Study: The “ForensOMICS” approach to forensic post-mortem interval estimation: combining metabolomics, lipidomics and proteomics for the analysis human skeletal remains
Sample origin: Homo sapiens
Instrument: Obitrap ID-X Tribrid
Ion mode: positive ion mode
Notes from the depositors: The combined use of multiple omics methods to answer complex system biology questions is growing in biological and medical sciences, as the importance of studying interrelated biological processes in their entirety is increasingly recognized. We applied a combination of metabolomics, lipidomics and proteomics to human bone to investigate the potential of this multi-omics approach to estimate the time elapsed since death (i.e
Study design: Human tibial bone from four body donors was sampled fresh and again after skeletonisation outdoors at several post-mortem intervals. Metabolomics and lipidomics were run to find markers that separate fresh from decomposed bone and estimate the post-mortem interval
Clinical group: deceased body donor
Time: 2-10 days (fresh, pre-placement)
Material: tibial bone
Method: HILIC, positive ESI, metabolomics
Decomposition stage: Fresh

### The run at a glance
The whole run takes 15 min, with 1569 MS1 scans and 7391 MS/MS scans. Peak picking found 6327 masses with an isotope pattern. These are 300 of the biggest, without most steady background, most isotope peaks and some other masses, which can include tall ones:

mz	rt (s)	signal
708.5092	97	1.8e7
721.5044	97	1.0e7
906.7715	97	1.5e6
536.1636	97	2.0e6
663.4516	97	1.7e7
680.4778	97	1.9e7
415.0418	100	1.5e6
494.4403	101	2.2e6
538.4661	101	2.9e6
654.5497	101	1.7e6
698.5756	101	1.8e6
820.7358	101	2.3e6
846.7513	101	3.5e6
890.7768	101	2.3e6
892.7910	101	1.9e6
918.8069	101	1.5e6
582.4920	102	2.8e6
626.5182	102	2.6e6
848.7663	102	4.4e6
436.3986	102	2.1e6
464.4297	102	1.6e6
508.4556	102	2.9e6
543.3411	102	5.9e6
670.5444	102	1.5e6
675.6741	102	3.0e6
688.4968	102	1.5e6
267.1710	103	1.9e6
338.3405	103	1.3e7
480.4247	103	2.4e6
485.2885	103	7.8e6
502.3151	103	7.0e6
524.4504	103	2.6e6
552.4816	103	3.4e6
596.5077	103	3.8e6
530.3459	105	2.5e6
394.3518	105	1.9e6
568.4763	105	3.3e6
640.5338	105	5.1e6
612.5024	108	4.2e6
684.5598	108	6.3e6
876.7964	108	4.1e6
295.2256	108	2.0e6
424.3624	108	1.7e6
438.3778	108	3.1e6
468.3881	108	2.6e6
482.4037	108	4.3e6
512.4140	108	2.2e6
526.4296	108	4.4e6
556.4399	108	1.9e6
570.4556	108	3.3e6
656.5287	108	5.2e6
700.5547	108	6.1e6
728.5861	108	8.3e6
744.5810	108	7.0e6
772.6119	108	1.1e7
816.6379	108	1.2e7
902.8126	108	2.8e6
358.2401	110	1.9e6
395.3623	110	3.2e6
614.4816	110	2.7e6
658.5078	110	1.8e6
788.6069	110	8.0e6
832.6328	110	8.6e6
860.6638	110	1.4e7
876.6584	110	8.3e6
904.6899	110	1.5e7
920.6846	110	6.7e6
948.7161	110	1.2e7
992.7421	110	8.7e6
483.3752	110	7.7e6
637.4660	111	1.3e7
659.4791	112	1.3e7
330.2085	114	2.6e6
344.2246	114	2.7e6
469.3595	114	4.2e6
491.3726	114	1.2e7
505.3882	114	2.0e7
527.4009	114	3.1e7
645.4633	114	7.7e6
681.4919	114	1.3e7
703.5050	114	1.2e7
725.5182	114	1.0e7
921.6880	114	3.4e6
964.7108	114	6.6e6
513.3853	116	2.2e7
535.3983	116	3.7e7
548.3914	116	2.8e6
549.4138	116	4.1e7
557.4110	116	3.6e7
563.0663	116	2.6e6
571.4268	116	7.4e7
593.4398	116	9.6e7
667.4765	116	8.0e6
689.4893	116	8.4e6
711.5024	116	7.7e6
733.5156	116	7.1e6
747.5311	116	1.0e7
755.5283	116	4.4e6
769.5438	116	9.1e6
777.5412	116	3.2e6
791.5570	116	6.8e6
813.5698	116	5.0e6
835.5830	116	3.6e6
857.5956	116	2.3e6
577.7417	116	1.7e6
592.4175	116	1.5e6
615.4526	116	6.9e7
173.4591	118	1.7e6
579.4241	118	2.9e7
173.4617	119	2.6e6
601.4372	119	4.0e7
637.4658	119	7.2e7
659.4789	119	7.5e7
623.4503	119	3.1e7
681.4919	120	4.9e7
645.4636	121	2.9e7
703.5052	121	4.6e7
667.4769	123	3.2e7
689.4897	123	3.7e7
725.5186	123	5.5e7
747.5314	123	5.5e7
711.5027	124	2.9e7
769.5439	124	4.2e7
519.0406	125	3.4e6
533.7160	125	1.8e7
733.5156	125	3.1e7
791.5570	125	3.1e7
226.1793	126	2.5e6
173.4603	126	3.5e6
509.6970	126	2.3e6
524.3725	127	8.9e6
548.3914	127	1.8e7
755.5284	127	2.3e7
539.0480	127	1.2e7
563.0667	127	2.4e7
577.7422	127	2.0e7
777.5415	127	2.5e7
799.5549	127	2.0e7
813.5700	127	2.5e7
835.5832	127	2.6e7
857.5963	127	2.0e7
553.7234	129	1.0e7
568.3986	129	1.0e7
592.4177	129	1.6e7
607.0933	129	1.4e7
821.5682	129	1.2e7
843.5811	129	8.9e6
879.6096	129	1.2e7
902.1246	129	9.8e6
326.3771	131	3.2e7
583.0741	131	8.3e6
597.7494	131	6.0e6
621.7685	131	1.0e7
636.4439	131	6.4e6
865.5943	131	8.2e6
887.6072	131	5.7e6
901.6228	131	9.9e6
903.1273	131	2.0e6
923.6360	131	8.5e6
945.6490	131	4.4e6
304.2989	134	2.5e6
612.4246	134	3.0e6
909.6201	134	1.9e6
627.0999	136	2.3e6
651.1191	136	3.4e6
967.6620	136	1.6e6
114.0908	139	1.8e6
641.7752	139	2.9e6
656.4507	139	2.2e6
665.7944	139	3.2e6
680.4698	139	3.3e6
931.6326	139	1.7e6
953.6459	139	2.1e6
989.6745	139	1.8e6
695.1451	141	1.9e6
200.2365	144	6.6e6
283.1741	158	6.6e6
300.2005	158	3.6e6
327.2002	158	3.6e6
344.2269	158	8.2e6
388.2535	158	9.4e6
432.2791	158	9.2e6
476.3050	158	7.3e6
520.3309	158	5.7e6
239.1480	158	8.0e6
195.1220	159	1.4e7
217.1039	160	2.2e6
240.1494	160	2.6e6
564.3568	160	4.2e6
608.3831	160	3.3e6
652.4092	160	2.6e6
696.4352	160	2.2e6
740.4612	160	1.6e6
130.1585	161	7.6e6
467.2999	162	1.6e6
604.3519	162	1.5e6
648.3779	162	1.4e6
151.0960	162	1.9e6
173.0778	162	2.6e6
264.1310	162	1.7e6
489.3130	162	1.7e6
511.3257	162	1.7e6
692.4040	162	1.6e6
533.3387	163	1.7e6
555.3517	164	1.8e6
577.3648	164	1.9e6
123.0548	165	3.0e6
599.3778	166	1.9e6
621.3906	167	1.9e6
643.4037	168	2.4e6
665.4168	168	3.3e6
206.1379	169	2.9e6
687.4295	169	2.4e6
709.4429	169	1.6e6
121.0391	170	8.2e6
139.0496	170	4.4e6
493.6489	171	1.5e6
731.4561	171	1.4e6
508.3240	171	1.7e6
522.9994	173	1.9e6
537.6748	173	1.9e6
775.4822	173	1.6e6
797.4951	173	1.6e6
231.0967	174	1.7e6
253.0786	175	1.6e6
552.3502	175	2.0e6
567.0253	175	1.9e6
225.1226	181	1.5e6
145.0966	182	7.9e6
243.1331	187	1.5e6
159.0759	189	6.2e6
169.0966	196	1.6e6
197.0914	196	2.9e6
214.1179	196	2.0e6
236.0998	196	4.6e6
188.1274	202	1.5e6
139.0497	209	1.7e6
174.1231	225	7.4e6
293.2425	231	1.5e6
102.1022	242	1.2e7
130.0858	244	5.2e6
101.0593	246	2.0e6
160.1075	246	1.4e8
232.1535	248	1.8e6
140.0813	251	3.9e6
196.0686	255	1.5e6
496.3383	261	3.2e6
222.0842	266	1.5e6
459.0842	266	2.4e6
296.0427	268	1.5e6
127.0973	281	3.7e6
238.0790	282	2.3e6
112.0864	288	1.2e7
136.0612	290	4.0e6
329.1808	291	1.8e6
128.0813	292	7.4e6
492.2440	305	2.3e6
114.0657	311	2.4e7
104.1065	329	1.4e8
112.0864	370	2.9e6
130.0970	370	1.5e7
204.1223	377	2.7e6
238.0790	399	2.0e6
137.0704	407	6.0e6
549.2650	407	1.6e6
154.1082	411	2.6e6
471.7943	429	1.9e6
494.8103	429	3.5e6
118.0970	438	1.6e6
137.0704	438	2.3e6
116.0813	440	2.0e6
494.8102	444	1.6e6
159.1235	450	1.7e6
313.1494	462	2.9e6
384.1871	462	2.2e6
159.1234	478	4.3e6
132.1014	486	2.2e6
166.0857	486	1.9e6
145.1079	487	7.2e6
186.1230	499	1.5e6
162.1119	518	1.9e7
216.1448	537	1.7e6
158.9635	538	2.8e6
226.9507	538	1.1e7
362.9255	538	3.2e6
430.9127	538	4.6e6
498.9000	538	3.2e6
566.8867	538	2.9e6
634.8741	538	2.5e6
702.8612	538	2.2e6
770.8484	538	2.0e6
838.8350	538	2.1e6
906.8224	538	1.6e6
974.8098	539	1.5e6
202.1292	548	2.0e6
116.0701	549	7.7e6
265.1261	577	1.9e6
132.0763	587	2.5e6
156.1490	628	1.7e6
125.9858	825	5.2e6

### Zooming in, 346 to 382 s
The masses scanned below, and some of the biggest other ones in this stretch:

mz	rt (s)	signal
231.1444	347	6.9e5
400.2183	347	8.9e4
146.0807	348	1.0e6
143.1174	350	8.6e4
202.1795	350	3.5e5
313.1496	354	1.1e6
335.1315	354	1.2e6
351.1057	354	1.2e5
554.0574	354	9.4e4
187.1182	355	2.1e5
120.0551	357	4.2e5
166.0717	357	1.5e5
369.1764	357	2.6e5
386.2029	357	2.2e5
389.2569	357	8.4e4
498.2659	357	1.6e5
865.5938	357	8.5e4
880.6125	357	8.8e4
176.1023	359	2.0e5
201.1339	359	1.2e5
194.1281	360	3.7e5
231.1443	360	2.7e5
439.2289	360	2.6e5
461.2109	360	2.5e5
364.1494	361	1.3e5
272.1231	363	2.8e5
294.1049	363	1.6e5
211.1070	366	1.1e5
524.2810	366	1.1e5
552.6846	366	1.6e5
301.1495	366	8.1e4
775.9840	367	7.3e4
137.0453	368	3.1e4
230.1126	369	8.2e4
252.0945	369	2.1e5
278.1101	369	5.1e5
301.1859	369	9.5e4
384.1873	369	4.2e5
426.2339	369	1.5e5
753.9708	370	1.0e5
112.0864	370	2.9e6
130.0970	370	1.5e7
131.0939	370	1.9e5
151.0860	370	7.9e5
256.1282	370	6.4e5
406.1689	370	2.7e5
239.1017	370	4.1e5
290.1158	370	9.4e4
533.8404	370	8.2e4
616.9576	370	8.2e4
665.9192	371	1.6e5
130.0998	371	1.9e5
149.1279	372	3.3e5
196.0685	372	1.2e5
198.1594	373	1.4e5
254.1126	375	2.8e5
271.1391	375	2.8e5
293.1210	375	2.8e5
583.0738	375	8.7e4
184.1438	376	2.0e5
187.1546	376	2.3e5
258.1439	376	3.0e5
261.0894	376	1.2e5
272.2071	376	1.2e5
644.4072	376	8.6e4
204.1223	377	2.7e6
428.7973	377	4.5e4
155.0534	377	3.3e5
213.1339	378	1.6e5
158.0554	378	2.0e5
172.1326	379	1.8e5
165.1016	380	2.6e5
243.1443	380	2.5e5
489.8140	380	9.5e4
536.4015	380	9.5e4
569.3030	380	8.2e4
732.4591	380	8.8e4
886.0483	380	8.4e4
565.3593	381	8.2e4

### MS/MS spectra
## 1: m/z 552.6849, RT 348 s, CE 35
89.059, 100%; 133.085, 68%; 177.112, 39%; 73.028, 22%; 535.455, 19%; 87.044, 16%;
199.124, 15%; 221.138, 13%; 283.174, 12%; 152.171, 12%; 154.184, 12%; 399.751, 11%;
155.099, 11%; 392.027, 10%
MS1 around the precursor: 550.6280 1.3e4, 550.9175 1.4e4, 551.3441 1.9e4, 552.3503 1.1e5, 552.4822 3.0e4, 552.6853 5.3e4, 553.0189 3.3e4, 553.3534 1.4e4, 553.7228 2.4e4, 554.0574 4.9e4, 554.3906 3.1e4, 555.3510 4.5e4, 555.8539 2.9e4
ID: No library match. No formula scored well. The spectrum may be mixed.

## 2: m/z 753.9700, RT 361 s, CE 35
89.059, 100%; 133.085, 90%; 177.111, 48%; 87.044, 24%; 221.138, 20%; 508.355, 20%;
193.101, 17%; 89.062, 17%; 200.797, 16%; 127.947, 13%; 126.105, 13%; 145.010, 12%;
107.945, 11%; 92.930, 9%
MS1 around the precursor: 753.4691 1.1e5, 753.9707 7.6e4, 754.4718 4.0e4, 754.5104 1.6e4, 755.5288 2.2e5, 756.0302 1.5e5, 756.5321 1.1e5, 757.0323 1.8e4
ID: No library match. No formula scored well. The spectrum may be mixed.

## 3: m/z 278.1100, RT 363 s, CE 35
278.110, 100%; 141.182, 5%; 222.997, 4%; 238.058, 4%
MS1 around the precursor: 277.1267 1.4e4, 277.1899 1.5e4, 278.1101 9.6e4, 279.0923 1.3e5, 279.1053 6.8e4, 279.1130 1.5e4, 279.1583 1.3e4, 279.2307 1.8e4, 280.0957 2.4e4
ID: Ion formula C11H17N3NaO4+; adduct and structure open. Another ion of the same compound would help confirm this.

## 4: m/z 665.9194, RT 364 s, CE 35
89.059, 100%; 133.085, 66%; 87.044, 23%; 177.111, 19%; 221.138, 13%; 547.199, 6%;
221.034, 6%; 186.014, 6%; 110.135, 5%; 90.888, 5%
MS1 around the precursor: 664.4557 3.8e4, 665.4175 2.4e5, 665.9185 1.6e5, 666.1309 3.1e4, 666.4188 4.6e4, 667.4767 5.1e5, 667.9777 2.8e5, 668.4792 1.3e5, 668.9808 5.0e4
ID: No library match. No formula scored well. The spectrum may be mixed.

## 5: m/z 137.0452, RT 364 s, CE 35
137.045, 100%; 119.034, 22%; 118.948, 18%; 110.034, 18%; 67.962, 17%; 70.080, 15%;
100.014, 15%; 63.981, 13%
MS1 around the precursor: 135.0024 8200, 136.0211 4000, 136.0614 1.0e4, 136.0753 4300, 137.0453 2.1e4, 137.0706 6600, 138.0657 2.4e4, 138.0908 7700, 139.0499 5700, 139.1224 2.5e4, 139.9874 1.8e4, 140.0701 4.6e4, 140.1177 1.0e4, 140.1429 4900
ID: Tentatively Allopurinol, Oc1ncnc2n[nH]cc12 (C5H4N4O, [M+H]+).

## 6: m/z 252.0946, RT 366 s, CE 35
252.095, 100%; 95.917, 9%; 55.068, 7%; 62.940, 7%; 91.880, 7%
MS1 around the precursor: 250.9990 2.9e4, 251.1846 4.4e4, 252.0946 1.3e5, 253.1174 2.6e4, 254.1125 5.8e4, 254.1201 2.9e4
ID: Ion formula C9H15N3NaO4+; adduct and structure open. Another ion of the same compound would help confirm this.

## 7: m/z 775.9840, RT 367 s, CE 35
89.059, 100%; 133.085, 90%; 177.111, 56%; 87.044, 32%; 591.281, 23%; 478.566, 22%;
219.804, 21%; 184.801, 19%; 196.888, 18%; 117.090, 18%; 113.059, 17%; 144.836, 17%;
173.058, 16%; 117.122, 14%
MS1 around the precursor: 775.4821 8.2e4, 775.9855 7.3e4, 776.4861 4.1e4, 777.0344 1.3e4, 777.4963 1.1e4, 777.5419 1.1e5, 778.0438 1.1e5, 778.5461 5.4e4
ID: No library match. No formula scored well. The spectrum may be mixed.

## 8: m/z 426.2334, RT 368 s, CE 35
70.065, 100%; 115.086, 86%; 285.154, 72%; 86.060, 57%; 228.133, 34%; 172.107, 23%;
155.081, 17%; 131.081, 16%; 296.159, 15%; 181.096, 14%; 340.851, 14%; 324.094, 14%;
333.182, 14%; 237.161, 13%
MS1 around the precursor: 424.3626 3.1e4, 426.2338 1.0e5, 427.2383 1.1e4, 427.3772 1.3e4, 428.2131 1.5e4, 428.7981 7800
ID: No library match. No formula scored well.

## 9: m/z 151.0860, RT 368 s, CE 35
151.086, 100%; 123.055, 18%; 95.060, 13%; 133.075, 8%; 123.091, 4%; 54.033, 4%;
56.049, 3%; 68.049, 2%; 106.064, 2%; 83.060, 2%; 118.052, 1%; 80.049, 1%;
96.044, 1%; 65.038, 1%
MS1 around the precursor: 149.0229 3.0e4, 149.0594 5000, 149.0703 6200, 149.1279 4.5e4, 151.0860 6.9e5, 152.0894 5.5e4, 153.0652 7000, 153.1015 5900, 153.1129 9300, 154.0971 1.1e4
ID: Likely formula C8H10N2O ([M+H]+, ion C8H11N2O+).
Ranked candidates for C8H10N2O [M+H]+: 7,8-Dihydro-3-methylpyrrolo[1,2-a]pyrimidin-2(6H)-one, Cc1cn2c(nc1=O)CCC2 0.13; something else 0.87
Assigned peaks: 151.086 = C8H11N2O+ (precursor); 133.075 = C8H9N2+ loss of H2O; 123.091 = C7H11N2+ loss of CO; 123.055 = C6H7N2O+ loss of C2H4; 106.064 = C7H8N+ loss of CH3NO; 96.044 = C5H6NO+ loss of C3H5N; 95.060 = C5H7N2+ loss of C3H4O; 83.060 = C4H7N2+ loss of C4H4O; 80.049 = C5H6N+ loss of C3H5NO; 68.049 = C4H6N+ loss of C4H5NO; 65.038 = C5H5+ loss of C3H6N2O; 56.049 = C3H6N+ loss of C5H5NO; 54.033 = C3H4N+ loss of C5H7NO

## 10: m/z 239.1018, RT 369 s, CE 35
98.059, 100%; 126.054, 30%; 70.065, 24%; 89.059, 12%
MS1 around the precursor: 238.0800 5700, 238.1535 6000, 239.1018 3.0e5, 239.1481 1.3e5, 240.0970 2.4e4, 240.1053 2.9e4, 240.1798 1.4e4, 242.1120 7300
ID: Ion formula C11H15N2O4+; adduct and structure open. Class: Carboxylic acids and derivatives.
Assigned peaks: 126.054 = C6H8NO2+; 98.059 = C5H8NO+; 89.059 = C4H9O2+; 70.065 = C4H8N+

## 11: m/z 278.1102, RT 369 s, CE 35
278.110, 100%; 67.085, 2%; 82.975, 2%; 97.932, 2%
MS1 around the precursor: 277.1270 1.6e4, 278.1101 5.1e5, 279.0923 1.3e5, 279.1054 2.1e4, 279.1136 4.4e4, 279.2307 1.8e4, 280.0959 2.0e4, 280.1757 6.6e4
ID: Ion formula C11H17N3NaO4+; adduct and structure open. Another ion of the same compound would help confirm this.

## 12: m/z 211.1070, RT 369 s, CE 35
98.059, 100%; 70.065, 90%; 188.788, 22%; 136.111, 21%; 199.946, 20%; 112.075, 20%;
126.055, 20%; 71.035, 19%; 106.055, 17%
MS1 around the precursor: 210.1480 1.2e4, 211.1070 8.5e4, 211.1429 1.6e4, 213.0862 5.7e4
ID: Ion formula probably C10H15N2O3+.
Ranked candidates: Cyclic-Pro-hyp, O=C1C2CC(O)CN2C(=O)C2CCCN12 as [M+H]+ 0.12; 1-[2-(furan-2-yl)-2-oxoethyl]pyrrolidin-2-one, O=C(CN1CCCC1=O)c1ccco1 as [M+NH4]+ 0.04; something else 0.84
Assigned peaks: 136.111 = C9H14N+ loss of CHNO3; 126.055 = C6H8NO2+ loss of C4H7NO; 112.075 = C6H10NO+ loss of C4H5NO2; 98.059 = C5H8NO+; 70.065 = C4H8N+

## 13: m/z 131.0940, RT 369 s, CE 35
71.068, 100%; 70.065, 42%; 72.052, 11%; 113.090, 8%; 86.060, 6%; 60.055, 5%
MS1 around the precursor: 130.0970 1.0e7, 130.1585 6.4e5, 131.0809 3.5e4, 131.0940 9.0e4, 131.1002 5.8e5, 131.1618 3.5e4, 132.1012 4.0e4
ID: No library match. No formula scored well. The spectrum may be mixed.

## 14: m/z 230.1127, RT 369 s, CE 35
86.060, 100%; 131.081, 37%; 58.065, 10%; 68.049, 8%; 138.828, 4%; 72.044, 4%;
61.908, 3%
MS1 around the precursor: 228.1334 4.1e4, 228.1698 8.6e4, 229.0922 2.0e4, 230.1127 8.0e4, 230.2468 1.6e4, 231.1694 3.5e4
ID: Ion formula C9H16N3O4+; adduct and structure open.
Assigned peaks: 131.081 = C5H11N2O2+ loss of C4H5NO2; 86.060 = C4H8NO+; 68.049 = C4H6N+; 58.065 = C3H8N+

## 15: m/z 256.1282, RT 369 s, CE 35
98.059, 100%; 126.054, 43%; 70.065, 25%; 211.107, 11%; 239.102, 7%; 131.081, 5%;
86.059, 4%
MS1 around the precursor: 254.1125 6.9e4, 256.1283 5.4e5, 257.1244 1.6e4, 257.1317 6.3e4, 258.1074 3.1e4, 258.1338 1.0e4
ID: Likely formula C11H17N3O4 ([M+H]+, ion C11H18N3O4+). Class: Carboxylic acids and derivatives.
Ranked candidates for C11H17N3O4 [M+H]+: NC(=O)C1COCCN1C(=O)CN1CCCC1=O (in silico) 0.05; NC(=O)C1CC(O)CN1C(=O)C1CCCN1C=O (in silico) 0.05; something else 0.90
Assigned peaks: 239.102 = C11H15N2O4+ loss of NH3; 211.107 = C10H15N2O3+ loss of CH3NO; 131.081 = C5H11N2O2+; 126.054 = C6H8NO2+; 98.059 = C5H8NO+; 70.065 = C4H8N+

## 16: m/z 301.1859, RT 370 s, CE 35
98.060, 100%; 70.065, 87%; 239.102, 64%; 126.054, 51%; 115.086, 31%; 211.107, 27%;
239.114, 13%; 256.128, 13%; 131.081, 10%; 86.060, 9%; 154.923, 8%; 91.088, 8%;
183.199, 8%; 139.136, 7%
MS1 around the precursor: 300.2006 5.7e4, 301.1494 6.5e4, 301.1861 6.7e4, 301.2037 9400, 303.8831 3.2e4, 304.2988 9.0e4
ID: Ion formula probably C13H25N4O4+. The spectrum may be mixed.
Assigned peaks: 256.128 = C11H18N3O4+ loss of C2H7N; 239.114 = C12H17NO4+•; 211.107 = C10H15N2O3+ loss of C3H10N2O; 131.081 = C5H11N2O2+; 126.054 = C6H8NO2+; 115.086 = C5H11N2O+; 98.060 = C5H8NO+; 86.060 = C4H8NO+; 70.065 = C4H8N+

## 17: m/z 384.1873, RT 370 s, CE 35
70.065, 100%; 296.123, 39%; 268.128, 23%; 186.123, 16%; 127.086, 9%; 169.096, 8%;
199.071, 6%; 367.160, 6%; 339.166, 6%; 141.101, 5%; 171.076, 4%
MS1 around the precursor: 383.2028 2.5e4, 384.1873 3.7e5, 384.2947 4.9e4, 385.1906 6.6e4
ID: Likely formula C16H25N5O6 ([M+H]+, ion C16H26N5O6+).
Ranked candidates for C16H25N5O6 [M+H]+: CC(NC(=O)C1CCCN1C(=O)CNC(=O)C1CC(O)CN1C=O)C(N)=O (in silico) 0.19; something else 0.81
Assigned peaks: 367.160 = C16H23N4O6+ loss of NH3; 296.123 = C13H18N3O5+ loss of C3H8N2O; 268.128 = C12H18N3O4+; 199.071 = C8H11N2O4+; 186.123 = C8H16N3O2+; 169.096 = C8H13N2O2+; 141.101 = C7H13N2O+; 127.086 = C6H11N2O+; 70.065 = C4H8N+

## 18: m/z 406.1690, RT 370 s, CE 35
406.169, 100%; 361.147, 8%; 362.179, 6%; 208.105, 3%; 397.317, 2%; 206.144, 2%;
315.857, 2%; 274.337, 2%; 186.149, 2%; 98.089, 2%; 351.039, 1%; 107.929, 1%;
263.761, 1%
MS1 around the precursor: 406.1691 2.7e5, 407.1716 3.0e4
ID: Elutes with scan 17, and the two masses fit one molecule, C16H25N5O6, as [M+H]+ there and [M+Na]+ here. The ion is then C16H25N5NaO6+.
Assigned peaks: 406.169 = C16H25N5NaO6+ (precursor); 362.179 = C15H25N5NaO4+ loss of CO2; 361.147 = C15H22N4NaO5+ loss of CH3NO; 208.105 = C8H15N3NaO2+

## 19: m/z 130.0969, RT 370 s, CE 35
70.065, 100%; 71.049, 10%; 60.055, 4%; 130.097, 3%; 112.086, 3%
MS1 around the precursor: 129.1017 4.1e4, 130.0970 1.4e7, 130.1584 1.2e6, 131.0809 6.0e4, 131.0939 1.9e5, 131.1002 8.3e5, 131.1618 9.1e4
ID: Likely formula C5H11N3O ([M+H]+, ion C5H12N3O+).
Ranked candidates for C5H11N3O [M+H]+: 4-guanidinobutanal, N=C(N)NCCCC=O 0.30; 2-hydroxypyrrolidine-1-carboximidamide, N=C(N)N1CCCC1O 0.15; something else 0.55
Assigned peaks: 130.097 = C5H12N3O+ (precursor); 71.049 = C4H7O+ loss of CH5N3; 70.065 = C4H8N+ loss of CH4N2O

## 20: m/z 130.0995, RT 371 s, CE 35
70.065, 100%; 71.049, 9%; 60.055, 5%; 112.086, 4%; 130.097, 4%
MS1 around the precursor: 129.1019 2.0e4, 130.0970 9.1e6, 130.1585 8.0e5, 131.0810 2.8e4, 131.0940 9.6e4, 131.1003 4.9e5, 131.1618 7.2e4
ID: Likely formula C5H11N3O ([M+H]+, ion C5H12N3O+).
Assigned peaks: 130.097 = C5H12N3O+ (precursor); 112.086 = C5H10N3+ loss of H2O; 71.049 = C4H7O+ loss of CH5N3; 70.065 = C4H8N+ loss of CH4N2O

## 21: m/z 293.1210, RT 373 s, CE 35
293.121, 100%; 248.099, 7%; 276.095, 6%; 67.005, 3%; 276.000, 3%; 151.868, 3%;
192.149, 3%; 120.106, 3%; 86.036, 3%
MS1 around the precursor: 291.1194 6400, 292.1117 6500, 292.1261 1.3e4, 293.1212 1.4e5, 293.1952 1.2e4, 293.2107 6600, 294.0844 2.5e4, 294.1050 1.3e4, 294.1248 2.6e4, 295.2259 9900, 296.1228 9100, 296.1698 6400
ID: Likely formula C11H18N4O4 ([M+Na]+, ion C11H18N4NaO4+). Class: Carboxylic acids and derivatives. Another ion of the same compound would help confirm this.
Assigned peaks: 293.121 = C11H18N4NaO4+ (precursor); 276.095 = C11H15N3NaO4+ loss of NH3; 248.099 = C10H15N3NaO3+ loss of CH3NO; 67.005 = C3HNO+•

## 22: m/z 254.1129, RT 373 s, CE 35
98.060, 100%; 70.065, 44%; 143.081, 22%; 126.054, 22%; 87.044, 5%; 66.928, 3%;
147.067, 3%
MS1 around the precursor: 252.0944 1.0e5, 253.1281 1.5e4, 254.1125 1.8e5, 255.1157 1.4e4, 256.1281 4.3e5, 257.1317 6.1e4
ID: [M+H]+ of C11H15N3O4; a weak lead is O=C1CCC(NC(=O)CN2CCCC2=O)C(=O)N1 or something close to it. Class: Carboxylic acids and derivatives.
Assigned peaks: 143.081 = C6H11N2O2+; 126.054 = C6H8NO2+; 98.060 = C5H8NO+; 87.044 = C4H7O2+; 70.065 = C4H8N+

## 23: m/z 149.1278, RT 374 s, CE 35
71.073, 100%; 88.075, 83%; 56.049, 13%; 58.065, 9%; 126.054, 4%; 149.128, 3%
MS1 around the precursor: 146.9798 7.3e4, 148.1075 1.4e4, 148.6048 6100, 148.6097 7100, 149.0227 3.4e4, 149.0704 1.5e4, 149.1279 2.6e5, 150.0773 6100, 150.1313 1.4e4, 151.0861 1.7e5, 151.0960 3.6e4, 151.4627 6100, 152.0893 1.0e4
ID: Likely formula C6H16N2O2 ([M+H]+, ion C6H17N2O2+).
Ranked candidates for C6H16N2O2 [M+H]+: N,N,N',N'-tetramethylethane-1,2-diamine oxide, C[N+](C)([O-])CC[N+](C)(C)[O-] (in silico) 0.19; N'-ethyl-N-methylpropane-1,3-diamine oxide, CC[NH+]([O-])CCC[NH+](C)[O-] 0.08; N-ethyl-N-[2-[ethyl(hydroxy)amino]ethyl]hydroxylamine, CCN(O)CCN(O)CC 0.07; something else 0.66
Assigned peaks: 149.128 = C6H17N2O2+ (precursor); 88.075 = C4H10NO+ loss of C2H7NO; 58.065 = C3H8N+ loss of C3H9NO2; 56.049 = C3H6N+

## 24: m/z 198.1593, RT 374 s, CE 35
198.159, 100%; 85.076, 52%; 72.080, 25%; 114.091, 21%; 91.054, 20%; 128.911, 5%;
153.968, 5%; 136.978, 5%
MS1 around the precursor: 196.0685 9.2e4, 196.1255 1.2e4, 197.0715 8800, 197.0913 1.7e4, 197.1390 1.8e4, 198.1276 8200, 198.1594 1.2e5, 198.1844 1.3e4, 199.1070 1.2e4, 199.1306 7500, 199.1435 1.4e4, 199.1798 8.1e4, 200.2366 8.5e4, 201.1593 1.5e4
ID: Likely formula C10H19N3O ([M+H]+, ion C10H20N3O+).
Assigned peaks: 198.159 = C10H20N3O+ (precursor); 114.091 = C6H12NO+ loss of C4H8N2; 91.054 = C7H7+; 85.076 = C4H9N2+; 72.080 = C4H10N+

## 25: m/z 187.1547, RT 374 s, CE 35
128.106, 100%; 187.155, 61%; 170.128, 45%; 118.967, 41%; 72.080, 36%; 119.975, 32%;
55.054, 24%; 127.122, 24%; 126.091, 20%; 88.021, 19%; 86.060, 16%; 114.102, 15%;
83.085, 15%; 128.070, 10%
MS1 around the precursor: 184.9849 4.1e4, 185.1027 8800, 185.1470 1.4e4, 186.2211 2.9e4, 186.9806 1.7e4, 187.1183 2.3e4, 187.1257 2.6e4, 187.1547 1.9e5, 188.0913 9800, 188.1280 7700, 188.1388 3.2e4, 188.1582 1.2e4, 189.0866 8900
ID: Tentatively C3:0 Agmatine, CCC(=O)NCCCCNC(=N)N (C8H18N4O, [M+H]+). Class: Carboxylic acids and derivatives.
Ranked candidates for C8H18N4O [M+H]+: C3:0 Agmatine, CCC(=O)NCCCCNC(=N)N 0.64; something else 0.36
Assigned peaks: 187.155 = C8H19N4O+ (precursor); 170.128 = C8H16N3O+ loss of NH3; 128.106 = C7H14NO+ loss of CH5N3; 127.122 = C7H15N2+ loss of CH4N2O; 126.091 = C7H12NO+ loss of CH7N3; 114.102 = C5H12N3+ loss of C3H7NO; 86.060 = C4H8NO+; 83.085 = C6H11+; 72.080 = C4H10N+; 55.054 = C4H7+

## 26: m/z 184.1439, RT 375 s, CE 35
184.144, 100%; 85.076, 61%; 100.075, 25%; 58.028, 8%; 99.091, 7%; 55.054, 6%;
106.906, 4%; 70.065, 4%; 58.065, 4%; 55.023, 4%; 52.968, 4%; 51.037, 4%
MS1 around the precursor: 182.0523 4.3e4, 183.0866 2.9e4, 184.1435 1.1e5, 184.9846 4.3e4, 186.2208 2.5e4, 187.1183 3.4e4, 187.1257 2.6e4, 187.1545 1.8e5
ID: Ion formula C9H18N3O+; adduct and structure open.
Assigned peaks: 184.144 = C9H18N3O+ (precursor); 100.075 = C5H10NO+ loss of C4H8N2; 99.091 = C5H11N2+ loss of C4H7NO; 85.076 = C4H9N2+ loss of C5H9NO; 70.065 = C4H8N+; 58.065 = C3H8N+; 58.028 = C2H4NO+; 55.054 = C4H7+

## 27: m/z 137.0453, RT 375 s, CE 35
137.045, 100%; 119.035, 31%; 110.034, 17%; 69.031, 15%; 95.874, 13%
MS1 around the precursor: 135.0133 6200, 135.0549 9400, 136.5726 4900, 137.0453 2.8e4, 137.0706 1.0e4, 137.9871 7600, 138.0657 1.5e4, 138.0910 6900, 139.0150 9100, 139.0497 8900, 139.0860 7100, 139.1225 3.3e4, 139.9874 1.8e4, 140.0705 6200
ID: Likely formula C5H4N4O ([M+H]+, ion C5H5N4O+).
Ranked candidates for C5H4N4O [M+H]+: Allopurinol, Oc1ncnc2n[nH]cc12 0.48; Hypoxanthine, Oc1ncnc2nc[nH]c12 0.26; 9-hydroxypurine, On1cnc2cncnc21 0.06; something else 0.20
Assigned peaks: 137.045 = C5H5N4O+ (precursor); 119.035 = C5H3N4+ loss of H2O; 110.034 = C4H4N3O+ loss of HCN

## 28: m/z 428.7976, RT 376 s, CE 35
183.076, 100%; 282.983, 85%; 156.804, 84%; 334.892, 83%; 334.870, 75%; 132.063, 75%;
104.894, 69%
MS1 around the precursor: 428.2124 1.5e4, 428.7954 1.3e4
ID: Reads as inorganic or metal-containing ion. The spectrum may be mixed.

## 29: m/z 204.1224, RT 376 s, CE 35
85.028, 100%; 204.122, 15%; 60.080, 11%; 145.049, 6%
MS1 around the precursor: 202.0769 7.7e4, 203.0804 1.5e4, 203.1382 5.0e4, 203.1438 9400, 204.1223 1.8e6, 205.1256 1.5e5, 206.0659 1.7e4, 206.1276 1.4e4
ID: Acetylcarnitine, C9H17NO4, [M+H]+, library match (level 2). SMILES CC(=O)OC(CC(=O)[O-])C[N+](C)(C)C In shorthand, CAR 2:0. Belongs to Lipids and lipid-like molecules / Fatty Acyls.
Assigned peaks: 204.122 = C9H18NO4+ (precursor); 145.049 = C6H9O4+ loss of C3H9N; 85.028 = C4H5O2+ acylcarnitine marker; 60.080 = C3H10N+ protonated trimethylamine

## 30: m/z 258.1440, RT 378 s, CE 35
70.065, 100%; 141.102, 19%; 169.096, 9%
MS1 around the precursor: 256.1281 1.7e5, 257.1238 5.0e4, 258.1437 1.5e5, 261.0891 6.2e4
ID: Likely formula C11H19N3O4 ([M+H]+, ion C11H20N3O4+). Class: Carboxylic acids and derivatives.
Ranked candidates for C11H19N3O4 [M+H]+: Pro-Ala-Ala, CC(NC(=O)C(C)NC(=O)C1CCCN1)C(=O)O 0.46; something else 0.54
Assigned peaks: 169.096 = C8H13N2O2+ loss of C3H7NO2; 141.102 = C7H13N2O+; 70.065 = C4H8N+

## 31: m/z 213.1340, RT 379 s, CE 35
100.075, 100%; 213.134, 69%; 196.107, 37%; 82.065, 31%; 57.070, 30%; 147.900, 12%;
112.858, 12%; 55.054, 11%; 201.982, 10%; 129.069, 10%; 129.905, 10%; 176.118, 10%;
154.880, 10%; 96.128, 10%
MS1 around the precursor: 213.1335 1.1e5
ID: Likely formula C9H16N4O2 ([M+H]+, ion C9H17N4O2+).
Assigned peaks: 213.134 = C9H17N4O2+ (precursor); 196.107 = C9H14N3O2+ loss of NH3; 100.075 = C5H10NO+; 82.065 = C5H8N+; 57.070 = C4H9+; 55.054 = C4H7+

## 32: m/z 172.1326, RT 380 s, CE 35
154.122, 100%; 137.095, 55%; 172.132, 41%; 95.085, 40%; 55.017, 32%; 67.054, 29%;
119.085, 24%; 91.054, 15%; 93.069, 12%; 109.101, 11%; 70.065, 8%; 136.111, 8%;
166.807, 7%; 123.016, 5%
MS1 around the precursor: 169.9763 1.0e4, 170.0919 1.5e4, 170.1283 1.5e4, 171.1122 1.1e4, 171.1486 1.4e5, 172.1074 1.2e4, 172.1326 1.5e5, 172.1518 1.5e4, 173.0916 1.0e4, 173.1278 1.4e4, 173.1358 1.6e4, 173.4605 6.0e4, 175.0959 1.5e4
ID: Neutral formula C9H17NO2 ([M+H]+); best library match gabapentin, SMILES NCC1(CC(=O)O)CCCCC1. Class: Organic acids and derivatives > Carboxylic acids and derivatives.
Assigned peaks: 172.132 = C9H18NO2+ (precursor); 154.122 = C9H16NO+ loss of H2O; 137.095 = C9H13O+ loss of H2O + NH3; 136.111 = C9H14N+ loss of 2 H2O; 119.085 = C9H11+ loss of 2 H2O + NH3; 109.101 = C8H13+ loss of CH5NO2; 95.085 = C7H11+ loss of C2H7NO2; 93.069 = C7H9+; 91.054 = C7H7+; 67.054 = C5H7+; 55.017 = C3H3O+

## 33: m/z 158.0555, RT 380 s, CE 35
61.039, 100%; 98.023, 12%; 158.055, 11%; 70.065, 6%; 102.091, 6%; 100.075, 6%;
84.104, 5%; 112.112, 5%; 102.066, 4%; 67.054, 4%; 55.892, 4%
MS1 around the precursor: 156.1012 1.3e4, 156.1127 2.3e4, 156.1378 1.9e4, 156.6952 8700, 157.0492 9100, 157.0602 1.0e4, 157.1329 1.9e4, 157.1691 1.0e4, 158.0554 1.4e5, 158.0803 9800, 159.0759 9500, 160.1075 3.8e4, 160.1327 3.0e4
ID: Ion formula C5H8N3O3+; adduct and structure open.
Assigned peaks: 158.055 = C5H8N3O3+ (precursor); 102.066 = C3H8N3O+ loss of C2O2; 98.023 = C4H4NO2+ loss of CH4N2O; 70.065 = C4H8N+ loss of CN2O3

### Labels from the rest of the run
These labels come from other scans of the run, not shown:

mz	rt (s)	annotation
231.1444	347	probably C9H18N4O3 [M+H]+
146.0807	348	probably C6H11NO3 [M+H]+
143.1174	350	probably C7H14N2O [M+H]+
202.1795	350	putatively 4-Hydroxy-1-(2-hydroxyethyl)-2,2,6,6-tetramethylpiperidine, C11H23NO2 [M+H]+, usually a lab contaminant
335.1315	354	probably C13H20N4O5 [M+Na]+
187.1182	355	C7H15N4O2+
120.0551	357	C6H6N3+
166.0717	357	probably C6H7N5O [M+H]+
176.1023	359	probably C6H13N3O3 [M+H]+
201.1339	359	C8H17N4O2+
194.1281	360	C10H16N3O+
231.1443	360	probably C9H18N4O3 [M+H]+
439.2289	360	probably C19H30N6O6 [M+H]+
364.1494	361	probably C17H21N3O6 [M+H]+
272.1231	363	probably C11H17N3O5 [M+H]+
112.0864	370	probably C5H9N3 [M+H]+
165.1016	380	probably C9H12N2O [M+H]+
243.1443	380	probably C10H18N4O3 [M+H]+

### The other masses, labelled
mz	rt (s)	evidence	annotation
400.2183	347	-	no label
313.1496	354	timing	probably [M+H]+ of the molecule that gives 335.1315 (C13H20N4O5)
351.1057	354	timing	probably [M+K]+ of the molecule that gives 335.1315 (C13H20N4O5)
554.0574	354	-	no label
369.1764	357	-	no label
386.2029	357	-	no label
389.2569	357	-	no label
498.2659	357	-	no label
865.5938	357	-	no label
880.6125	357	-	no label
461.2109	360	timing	probably [M+Na]+ of the molecule that gives 439.2289 (C19H30N6O6)
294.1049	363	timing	probably [M+Na]+ of the molecule that gives 272.1231 (C11H17N3O5)
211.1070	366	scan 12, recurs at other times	tentatively C10H15N2O3+ (perhaps background, or a peak's tail)
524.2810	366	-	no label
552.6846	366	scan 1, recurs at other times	no label (perhaps background, or a peak's tail)
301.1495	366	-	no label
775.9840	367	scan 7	no label
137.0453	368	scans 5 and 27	tentatively Allopurinol, C5H4N4O [M+H]+
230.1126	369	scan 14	C9H16N3O4+
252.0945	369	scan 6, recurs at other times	probably C9H15N3NaO4+ (perhaps background, or a peak's tail)
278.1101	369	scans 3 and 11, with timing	probably [M+Na]+ of the molecule that gives 256.1282 (C11H17N3O4)
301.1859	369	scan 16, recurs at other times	tentatively C13H25N4O4+ (the spectrum may be mixed) (perhaps background, or a peak's tail)
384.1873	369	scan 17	probably C16H25N5O6 [M+H]+
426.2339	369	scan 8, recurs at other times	no label (perhaps background, or a peak's tail)
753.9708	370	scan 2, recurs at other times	no label (perhaps background, or a peak's tail)
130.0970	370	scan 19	probably C5H11N3O [M+H]+
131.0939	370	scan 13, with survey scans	probably an isotope peak of 130.0970
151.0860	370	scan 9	probably C8H10N2O [M+H]+
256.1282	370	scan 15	probably C11H17N3O4 [M+H]+
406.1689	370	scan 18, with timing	probably [M+Na]+ of the molecule that gives 384.1873 (C16H25N5O6)
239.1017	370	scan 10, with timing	probably [M+H-NH3]+ of the molecule that gives 256.1282 (C11H17N3O4)
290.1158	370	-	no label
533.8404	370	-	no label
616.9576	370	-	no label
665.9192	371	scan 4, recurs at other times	no label (perhaps background, or a peak's tail)
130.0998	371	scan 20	probably C5H11N3O [M+H]+
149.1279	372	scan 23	probably C6H16N2O2 [M+H]+
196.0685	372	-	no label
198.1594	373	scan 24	probably C10H19N3O [M+H]+
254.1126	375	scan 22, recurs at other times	tentatively O=C1CCC(NC(=O)CN2CCCC2=O)C(=O)N1 or an isomer, C11H15N3O4 [M+H]+ (perhaps background, or a peak's tail)
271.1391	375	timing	probably [M+H]+ of the molecule that gives 293.1210 (C11H18N4O4)
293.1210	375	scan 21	probably C11H18N4O4 [M+Na]+
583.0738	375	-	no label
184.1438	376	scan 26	C9H18N3O+
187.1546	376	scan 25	tentatively C3:0 Agmatine, C8H18N4O [M+H]+
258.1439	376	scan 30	probably C11H19N3O4 [M+H]+
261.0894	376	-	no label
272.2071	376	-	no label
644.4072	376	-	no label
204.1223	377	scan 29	putatively Acetylcarnitine, C9H17NO4 [M+H]+
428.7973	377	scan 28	probably an inorganic or metal-containing ion
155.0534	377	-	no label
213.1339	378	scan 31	probably C9H16N4O2 [M+H]+
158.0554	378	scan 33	C5H8N3O3+
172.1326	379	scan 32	putatively gabapentin, C9H17NO2 [M+H]+
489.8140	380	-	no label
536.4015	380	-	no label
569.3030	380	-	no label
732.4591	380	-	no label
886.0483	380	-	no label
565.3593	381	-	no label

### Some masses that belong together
- At 354 s, 3 masses probably come from one molecule, C13H20N4O5: 335.1315 [M+Na]+, 313.1496 [M+H]+ and 351.1057 [M+K]+.
- At 360 s, 2 masses probably come from one molecule, C19H30N6O6: 439.2289 [M+H]+ and 461.2109 [M+Na]+.
- At 363 s, 2 masses probably come from one molecule, C11H17N3O5: 272.1231 [M+H]+ and 294.1049 [M+Na]+.
- At 369 s, 2 masses probably come from one molecule, C16H25N5O6: 384.1873 [M+H]+ and 406.1689 [M+Na]+.
- At 370 s, 3 masses probably come from one molecule, C11H17N3O4: 256.1282 [M+H]+, 278.1101 [M+Na]+ and 239.1017 [M+H-NH3]+.
- At 375 s, 2 masses probably come from one molecule, C11H18N4O4: 293.1210 [M+Na]+ and 271.1391 [M+H]+.